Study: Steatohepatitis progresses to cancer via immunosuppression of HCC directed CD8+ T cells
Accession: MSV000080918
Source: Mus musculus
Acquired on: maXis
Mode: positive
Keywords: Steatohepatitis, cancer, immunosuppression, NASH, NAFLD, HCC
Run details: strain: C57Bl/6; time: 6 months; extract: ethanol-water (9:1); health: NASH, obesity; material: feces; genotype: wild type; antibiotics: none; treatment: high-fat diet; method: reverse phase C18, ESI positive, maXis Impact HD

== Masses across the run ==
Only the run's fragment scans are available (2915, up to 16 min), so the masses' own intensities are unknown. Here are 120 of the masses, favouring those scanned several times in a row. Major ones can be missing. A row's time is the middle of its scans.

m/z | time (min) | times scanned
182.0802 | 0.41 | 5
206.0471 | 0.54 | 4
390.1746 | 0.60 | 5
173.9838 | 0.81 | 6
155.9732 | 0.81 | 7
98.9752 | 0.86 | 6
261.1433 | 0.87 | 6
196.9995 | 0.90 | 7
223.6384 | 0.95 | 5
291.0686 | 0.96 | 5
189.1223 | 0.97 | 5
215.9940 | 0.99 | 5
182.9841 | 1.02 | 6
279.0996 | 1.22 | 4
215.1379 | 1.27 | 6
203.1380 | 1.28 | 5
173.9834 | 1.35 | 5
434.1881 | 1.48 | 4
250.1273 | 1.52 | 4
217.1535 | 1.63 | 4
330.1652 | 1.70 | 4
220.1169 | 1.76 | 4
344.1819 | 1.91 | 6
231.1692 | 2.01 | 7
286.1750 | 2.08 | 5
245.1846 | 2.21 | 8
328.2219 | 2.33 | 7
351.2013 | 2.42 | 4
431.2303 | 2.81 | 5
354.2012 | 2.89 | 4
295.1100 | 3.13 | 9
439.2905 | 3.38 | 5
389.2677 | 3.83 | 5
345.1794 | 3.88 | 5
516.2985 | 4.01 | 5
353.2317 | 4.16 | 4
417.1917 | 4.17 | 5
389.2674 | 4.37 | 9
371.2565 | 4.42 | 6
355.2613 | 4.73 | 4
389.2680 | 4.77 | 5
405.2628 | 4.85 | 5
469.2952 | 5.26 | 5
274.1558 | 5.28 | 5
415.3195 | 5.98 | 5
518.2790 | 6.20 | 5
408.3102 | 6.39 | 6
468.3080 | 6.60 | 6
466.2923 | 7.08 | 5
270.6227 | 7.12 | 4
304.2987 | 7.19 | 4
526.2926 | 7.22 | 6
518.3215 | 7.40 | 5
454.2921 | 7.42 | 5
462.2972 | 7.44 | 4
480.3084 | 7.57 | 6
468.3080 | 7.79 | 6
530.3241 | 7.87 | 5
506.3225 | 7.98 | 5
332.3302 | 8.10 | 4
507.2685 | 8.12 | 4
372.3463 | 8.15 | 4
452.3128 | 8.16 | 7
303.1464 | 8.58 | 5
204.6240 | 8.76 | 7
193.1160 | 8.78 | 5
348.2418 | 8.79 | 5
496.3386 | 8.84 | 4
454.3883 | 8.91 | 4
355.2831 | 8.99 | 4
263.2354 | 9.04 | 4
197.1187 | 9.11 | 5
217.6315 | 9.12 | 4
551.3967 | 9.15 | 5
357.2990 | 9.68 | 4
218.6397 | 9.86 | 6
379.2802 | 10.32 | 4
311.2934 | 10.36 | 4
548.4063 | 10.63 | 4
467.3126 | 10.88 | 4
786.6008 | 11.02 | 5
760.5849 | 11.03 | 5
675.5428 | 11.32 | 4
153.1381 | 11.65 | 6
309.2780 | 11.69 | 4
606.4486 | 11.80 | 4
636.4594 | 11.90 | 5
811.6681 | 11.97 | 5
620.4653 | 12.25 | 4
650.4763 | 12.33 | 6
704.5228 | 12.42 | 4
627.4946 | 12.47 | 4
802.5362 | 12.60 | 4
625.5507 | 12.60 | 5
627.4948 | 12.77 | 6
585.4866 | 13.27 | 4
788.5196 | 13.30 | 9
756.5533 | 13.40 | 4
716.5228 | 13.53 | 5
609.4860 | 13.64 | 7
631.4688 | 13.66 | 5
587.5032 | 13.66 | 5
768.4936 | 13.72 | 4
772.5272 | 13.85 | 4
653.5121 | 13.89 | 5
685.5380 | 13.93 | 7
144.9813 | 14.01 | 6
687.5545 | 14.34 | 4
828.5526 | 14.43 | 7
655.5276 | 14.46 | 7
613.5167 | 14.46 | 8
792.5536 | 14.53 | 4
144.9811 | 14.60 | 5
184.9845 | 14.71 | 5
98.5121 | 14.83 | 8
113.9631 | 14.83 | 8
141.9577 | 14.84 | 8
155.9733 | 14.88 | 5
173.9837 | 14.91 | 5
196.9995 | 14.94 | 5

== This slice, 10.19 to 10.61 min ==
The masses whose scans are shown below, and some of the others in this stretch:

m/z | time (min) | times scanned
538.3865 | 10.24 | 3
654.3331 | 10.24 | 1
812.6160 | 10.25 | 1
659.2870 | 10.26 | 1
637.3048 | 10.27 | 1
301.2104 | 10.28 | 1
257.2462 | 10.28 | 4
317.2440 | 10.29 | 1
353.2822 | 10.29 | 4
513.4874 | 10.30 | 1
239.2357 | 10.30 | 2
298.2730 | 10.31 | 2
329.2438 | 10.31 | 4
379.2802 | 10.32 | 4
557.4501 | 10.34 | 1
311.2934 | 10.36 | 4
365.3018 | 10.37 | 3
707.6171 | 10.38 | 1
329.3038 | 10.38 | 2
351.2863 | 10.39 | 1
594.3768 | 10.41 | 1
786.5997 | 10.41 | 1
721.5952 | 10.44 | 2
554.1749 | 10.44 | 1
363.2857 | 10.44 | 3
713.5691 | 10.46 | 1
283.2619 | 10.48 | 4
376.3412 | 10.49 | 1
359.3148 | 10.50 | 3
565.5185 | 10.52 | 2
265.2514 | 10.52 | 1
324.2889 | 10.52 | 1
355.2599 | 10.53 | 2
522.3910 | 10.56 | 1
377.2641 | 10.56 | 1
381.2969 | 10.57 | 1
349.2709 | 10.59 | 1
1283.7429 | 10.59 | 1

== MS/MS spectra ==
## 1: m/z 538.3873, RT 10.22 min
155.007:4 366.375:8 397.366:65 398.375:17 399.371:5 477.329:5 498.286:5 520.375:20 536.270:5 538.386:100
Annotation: [M+H]+ of LPE 22:0, C27H56NO7P (rule-based lipid annotation).
Peak formulas, by exact mass:
- m/z 366.375 C24H48NO+
- m/z 397.366 C25H49O3+
- m/z 477.329 C25H50O6P+ loss of C2H7NO
- m/z 520.375 C27H55NO6P+ loss of H2O
- m/z 538.386 C27H57NO7P+ (precursor)

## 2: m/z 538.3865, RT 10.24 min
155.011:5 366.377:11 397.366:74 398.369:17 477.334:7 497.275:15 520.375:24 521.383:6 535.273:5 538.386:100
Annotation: Fragments are those of a lysophosphatidylethanolamine. Mass fits LPE 22:0, C27H56NO7P, as [M+H]+.
Peak formulas, by exact mass:
- m/z 155.011 C3H8O5P+
- m/z 397.366 C25H49O3+
- m/z 477.334 C25H50O6P+ loss of C2H7NO
- m/z 520.375 C27H55NO6P+ loss of H2O
- m/z 538.386 C27H57NO7P+ (precursor)

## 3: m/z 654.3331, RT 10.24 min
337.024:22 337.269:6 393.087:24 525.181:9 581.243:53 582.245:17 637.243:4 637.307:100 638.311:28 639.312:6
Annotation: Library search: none. Tentative formulas, best first: C42H44N3O4+, score 0.08. Losses from the precursor: NH3 to 637.307.

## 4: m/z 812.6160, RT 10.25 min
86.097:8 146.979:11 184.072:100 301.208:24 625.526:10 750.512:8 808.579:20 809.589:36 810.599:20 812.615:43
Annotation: Lipid PC 38:3 (C46H86NO8P, [M+H]+); chains and positions are not fixed.
Peak formulas, by exact mass:
- m/z 86.097 C5H12N+
- m/z 184.072 C5H15NO4P+
- m/z 625.526 C38H74O4P+
- m/z 812.615 C46H87NO8P+ (precursor)

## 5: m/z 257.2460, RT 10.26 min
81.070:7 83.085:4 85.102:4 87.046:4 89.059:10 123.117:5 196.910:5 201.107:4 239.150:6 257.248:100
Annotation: Ion formula C16H33O2+; adduct and structure open. May be an in-source fragment.

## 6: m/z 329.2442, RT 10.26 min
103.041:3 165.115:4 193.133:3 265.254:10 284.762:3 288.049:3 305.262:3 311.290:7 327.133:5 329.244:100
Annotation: Ion formula C20H34NaO2+; adduct and structure open. This ion alone may not settle the call.

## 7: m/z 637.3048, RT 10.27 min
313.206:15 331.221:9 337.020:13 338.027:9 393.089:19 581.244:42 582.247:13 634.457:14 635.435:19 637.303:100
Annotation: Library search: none. Formula: undetermined. Losses from the precursor: C4H8 to 581.244.

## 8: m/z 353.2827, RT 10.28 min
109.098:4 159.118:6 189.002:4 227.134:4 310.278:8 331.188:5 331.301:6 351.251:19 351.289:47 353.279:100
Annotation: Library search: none. Formula: undetermined. Losses from the precursor: HNCO to 310.278.

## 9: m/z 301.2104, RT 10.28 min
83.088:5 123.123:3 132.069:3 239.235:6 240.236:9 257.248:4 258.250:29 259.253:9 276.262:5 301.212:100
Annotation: Best ion formula, uncertain: C18H30NaO2+. This ion alone may not settle the call.

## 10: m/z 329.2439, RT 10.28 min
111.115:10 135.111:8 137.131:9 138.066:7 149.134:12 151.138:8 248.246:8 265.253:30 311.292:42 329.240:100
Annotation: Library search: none. Formula: undetermined. Fragments with one fitting formula: 135.111 C5H15N2O2+, 111.115 C8H15+.

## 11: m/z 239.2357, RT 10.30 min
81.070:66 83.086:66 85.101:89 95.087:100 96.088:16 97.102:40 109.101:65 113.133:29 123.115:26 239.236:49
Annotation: Ion formula C16H31O+; adduct and structure open. Class: Fatty Acyls. May be an in-source fragment.
Peak formulas, by exact mass:
- m/z 81.070 C6H9+
- m/z 83.086 C6H11+
- m/z 85.101 C6H13+
- m/z 97.102 C7H13+
- m/z 109.101 C8H13+
- m/z 113.133 C8H17+
- m/z 123.115 C9H15+
- m/z 239.236 C16H31O+ (precursor)

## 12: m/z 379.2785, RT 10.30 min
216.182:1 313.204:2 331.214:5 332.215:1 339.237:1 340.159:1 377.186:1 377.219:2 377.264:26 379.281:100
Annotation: Best ion formula, uncertain: C21H40NaO4+. A better scan would help confirm this.

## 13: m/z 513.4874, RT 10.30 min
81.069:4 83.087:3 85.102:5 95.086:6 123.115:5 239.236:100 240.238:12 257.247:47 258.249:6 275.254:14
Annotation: Ion formula C32H65O4+; adduct and structure open. Class: Fatty Acyls.
Peak formulas, by exact mass:
- m/z 85.102 C6H13+
- m/z 95.086 C7H11+
- m/z 239.236 C16H31O+
- m/z 257.247 C16H33O2+

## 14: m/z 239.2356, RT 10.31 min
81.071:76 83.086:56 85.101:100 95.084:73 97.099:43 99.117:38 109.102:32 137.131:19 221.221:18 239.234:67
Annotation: Ion formula C16H31O+; adduct and structure open. May be an in-source fragment.
Peak formulas, by exact mass:
- m/z 81.071 C6H9+
- m/z 83.086 C6H11+
- m/z 85.101 C6H13+
- m/z 95.084 C7H11+
- m/z 97.099 C7H13+
- m/z 99.117 C7H15+
- m/z 109.102 C8H13+
- m/z 137.131 C10H17+
- m/z 239.234 C16H31O+ (precursor)

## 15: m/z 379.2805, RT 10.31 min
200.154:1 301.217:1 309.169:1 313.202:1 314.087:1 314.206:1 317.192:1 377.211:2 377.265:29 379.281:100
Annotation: Best ion formula, uncertain: C21H40NaO4+. A better scan would help confirm this.

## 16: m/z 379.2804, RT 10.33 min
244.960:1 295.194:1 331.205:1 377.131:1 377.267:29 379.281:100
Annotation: Best ion formula, uncertain: C21H40NaO4+. A better scan would help confirm this.

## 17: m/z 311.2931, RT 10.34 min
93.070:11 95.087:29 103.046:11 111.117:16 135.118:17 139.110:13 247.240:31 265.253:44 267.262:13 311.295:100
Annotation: Probably FA 18:1 ethyl ester, C20H38O2, as [M+H]+.

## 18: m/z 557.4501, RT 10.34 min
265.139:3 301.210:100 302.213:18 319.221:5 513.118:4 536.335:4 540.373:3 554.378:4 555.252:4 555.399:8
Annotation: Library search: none. Tentative formulas, best first: C31H61N2O6+, score 0.11.

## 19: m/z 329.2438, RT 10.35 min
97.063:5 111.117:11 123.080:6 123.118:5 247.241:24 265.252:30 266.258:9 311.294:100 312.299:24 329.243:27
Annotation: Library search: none. Formula: undetermined. Fragments with one fitting formula: 123.118 C9H15+, 111.117 C8H15+.

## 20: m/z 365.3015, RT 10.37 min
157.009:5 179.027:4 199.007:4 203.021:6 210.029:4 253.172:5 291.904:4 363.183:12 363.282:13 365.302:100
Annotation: Best ion formula, uncertain: C23H41O3+. A better scan would help confirm this.

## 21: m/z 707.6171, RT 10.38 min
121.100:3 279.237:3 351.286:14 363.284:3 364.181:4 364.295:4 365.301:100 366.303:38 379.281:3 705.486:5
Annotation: Ion formula C42H84NaO6+; adduct and structure open. Class: Fatty Acyls.

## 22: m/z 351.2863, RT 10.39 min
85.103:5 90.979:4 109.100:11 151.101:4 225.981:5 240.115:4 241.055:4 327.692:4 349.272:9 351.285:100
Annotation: Ion formula C20H40NaO3+; adduct and structure open. This ion alone may not settle the call.

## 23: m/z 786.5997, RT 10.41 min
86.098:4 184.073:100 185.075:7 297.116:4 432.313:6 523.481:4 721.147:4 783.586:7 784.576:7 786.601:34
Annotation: [M+H]+ of PC 36:2, C44H84NO8P (rule-based lipid annotation).
Peak formulas, by exact mass:
- m/z 86.098 C5H12N+
- m/z 184.073 C5H15NO4P+
- m/z 786.601 C44H85NO8P+ (precursor)

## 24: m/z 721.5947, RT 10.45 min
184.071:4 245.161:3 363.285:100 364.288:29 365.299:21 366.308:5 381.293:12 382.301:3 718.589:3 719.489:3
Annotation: Best ion formula, uncertain: C44H81O7+. A better scan would help confirm this.
Peak formulas, by exact mass:
- m/z 363.285 C23H39O3+

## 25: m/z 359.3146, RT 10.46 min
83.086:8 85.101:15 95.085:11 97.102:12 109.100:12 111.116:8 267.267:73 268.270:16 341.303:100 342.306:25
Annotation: [M+H]+ of C21H42O4. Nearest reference: MG 18:0; the fit is partial. (monoacylglycerol).
Peak formulas, by exact mass:
- m/z 83.086 C6H11+
- m/z 85.101 C6H13+
- m/z 95.085 C7H11+
- m/z 97.102 C7H13+
- m/z 109.100 C8H13+
- m/z 111.116 C8H15+
- m/z 267.267 C18H35O+ loss of C3H8O3
- m/z 341.303 C21H41O3+ loss of H2O

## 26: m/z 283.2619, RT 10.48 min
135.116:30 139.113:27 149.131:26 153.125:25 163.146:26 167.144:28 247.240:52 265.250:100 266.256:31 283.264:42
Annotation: Ion formula C18H35O2+; adduct and structure open. May be an in-source fragment.
Peak formulas, by exact mass:
- m/z 135.116 C10H15+
- m/z 149.131 C11H17+
- m/z 167.144 C11H19O+
- m/z 247.240 C18H31+ loss of 2 H2O
- m/z 265.250 C18H33O+ loss of H2O
- m/z 283.264 C18H35O2+ (precursor)

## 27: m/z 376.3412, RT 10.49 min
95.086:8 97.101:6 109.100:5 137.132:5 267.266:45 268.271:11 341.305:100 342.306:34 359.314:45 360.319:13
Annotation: Comes out with scan 25, and together they fit one molecule, C21H42O4, as [M+H]+ there and [M+NH4]+ here. Probably MG 18:0, C21H42O4, as [M+NH4]+.
Peak formulas, by exact mass:
- m/z 95.086 C7H11+
- m/z 97.101 C7H13+
- m/z 109.100 C8H13+
- m/z 137.132 C10H17+
- m/z 267.266 C18H35O+
- m/z 341.305 C21H41O3+ loss of H2O + NH3
- m/z 359.314 C21H43O4+ loss of NH3

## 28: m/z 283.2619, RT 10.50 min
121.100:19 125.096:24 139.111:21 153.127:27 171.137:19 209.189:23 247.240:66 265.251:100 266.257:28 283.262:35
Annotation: Ion formula C18H35O2+; adduct and structure open. May be an in-source fragment.
Peak formulas, by exact mass:
- m/z 121.100 C9H13+
- m/z 125.096 C8H13O+
- m/z 139.111 C9H15O+
- m/z 153.127 C10H17O+
- m/z 171.137 C10H19O2+
- m/z 209.189 C14H25O+ loss of C4H10O
- m/z 247.240 C18H31+ loss of 2 H2O
- m/z 265.251 C18H33O+ loss of H2O
- m/z 283.262 C18H35O2+ (precursor)

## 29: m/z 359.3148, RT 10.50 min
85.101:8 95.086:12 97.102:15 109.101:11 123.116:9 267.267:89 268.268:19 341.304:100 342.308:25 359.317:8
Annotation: Comes out with scan 27, and the two masses fit one molecule, C21H42O4, as [M+NH4]+ there and [M+H]+ here. That would make the ion C21H43O4+.
Peak formulas, by exact mass:
- m/z 85.101 C6H13+
- m/z 95.086 C7H11+
- m/z 97.102 C7H13+
- m/z 109.101 C8H13+
- m/z 123.116 C9H15+
- m/z 267.267 C18H35O+ loss of C3H8O3
- m/z 341.304 C21H41O3+ loss of H2O
- m/z 359.317 C21H43O4+ (precursor)

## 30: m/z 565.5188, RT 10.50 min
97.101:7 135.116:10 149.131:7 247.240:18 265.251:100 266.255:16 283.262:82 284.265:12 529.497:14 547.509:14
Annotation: Ion formula C36H69O4+; adduct and structure open. Class: Fatty Acyls.
Peak formulas, by exact mass:
- m/z 97.101 C7H13+
- m/z 135.116 C10H15+
- m/z 149.131 C11H17+
- m/z 247.240 C18H31+
- m/z 265.251 C18H33O+
- m/z 283.262 C18H35O2+
- m/z 529.497 C36H65O2+ loss of 2 H2O
- m/z 547.509 C36H67O3+ loss of H2O

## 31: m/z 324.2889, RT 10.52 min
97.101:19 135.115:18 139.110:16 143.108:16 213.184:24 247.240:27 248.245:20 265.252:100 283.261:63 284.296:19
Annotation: Best ion formula, uncertain: C20H38NO2+.
Peak formulas, by exact mass:
- m/z 97.101 C7H13+
- m/z 135.115 C10H15+
- m/z 139.110 C9H15O+
- m/z 213.184 C13H25O2+
- m/z 247.240 C18H31+ loss of C2H7NO2
- m/z 265.252 C18H33O+ loss of C2H5NO
- m/z 283.261 C18H35O2+ loss of C2H3N

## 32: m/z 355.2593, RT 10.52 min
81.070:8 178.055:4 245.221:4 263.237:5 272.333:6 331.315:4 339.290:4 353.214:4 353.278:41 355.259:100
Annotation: Ion formula C22H36NaO2+; adduct and structure open. This ion alone may not settle the call.

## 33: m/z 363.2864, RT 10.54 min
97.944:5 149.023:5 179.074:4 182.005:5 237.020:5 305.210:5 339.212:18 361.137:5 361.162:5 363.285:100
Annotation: Best ion formula, uncertain: C21H40NaO3+. This ion alone may not settle the call.

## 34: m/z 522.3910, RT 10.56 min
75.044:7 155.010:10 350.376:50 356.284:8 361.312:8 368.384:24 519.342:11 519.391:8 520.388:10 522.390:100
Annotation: Ion formula C27H57NO6P+; adduct and structure open. A better scan would help confirm this.

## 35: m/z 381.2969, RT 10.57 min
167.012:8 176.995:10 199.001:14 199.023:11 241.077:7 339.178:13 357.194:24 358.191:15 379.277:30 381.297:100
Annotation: Comes out with scan 25, and together they fit one molecule, C21H42O4, as [M+H]+ there and [M+Na]+ here. So this ion is probably C21H42NaO4+.

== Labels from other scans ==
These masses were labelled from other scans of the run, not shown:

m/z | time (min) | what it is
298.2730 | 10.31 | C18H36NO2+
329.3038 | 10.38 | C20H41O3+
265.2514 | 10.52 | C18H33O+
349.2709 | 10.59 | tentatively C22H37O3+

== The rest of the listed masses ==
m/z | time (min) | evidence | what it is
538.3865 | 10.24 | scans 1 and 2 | LPE 22:0, C27H56NO7P [M+H]+
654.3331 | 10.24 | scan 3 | unassigned
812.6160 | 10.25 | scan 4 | PC 38:3, C46H86NO8P [M+H]+
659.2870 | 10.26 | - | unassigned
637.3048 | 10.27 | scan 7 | unassigned
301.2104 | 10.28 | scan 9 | tentatively C18H30NaO2+
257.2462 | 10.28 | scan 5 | probably C16H33O2+
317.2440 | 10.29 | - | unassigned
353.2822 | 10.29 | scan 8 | unassigned
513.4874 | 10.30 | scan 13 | C32H65O4+
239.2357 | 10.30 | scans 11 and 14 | C16H31O+
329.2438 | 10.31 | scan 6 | probably C20H34NaO2+
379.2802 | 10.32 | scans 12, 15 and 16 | tentatively C21H40NaO4+
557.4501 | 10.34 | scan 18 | unassigned
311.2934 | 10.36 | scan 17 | likely FA 18:1 ethyl ester, C20H38O2 [M+H]+
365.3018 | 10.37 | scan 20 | tentatively C23H41O3+
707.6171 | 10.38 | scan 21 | C42H84NaO6+
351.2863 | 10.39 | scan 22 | probably C20H40NaO3+
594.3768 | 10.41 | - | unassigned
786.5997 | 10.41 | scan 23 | PC 36:2, C44H84NO8P [M+H]+
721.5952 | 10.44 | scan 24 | tentatively C44H81O7+
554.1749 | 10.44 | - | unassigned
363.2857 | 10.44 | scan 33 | tentatively C21H40NaO3+
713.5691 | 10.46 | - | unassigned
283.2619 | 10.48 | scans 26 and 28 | C18H35O2+
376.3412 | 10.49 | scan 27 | likely MG 18:0, C21H42O4 [M+NH4]+
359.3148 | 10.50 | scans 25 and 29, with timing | probably [M+H]+ of the molecule that gives 376.3412 (likely MG 18:0)
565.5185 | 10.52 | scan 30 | C36H69O4+
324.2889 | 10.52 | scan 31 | tentatively C20H38NO2+
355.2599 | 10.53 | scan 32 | probably C22H36NaO2+
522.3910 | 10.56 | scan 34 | probably C27H57NO6P+
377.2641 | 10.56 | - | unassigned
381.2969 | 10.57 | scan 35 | tentatively C21H42NaO4+
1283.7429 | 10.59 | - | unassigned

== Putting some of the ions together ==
- At 10.49 min, 2 masses probably come from one molecule, likely MG 18:0 (C21H42O4): 376.3412 [M+NH4]+ and 359.3148 [M+H]+.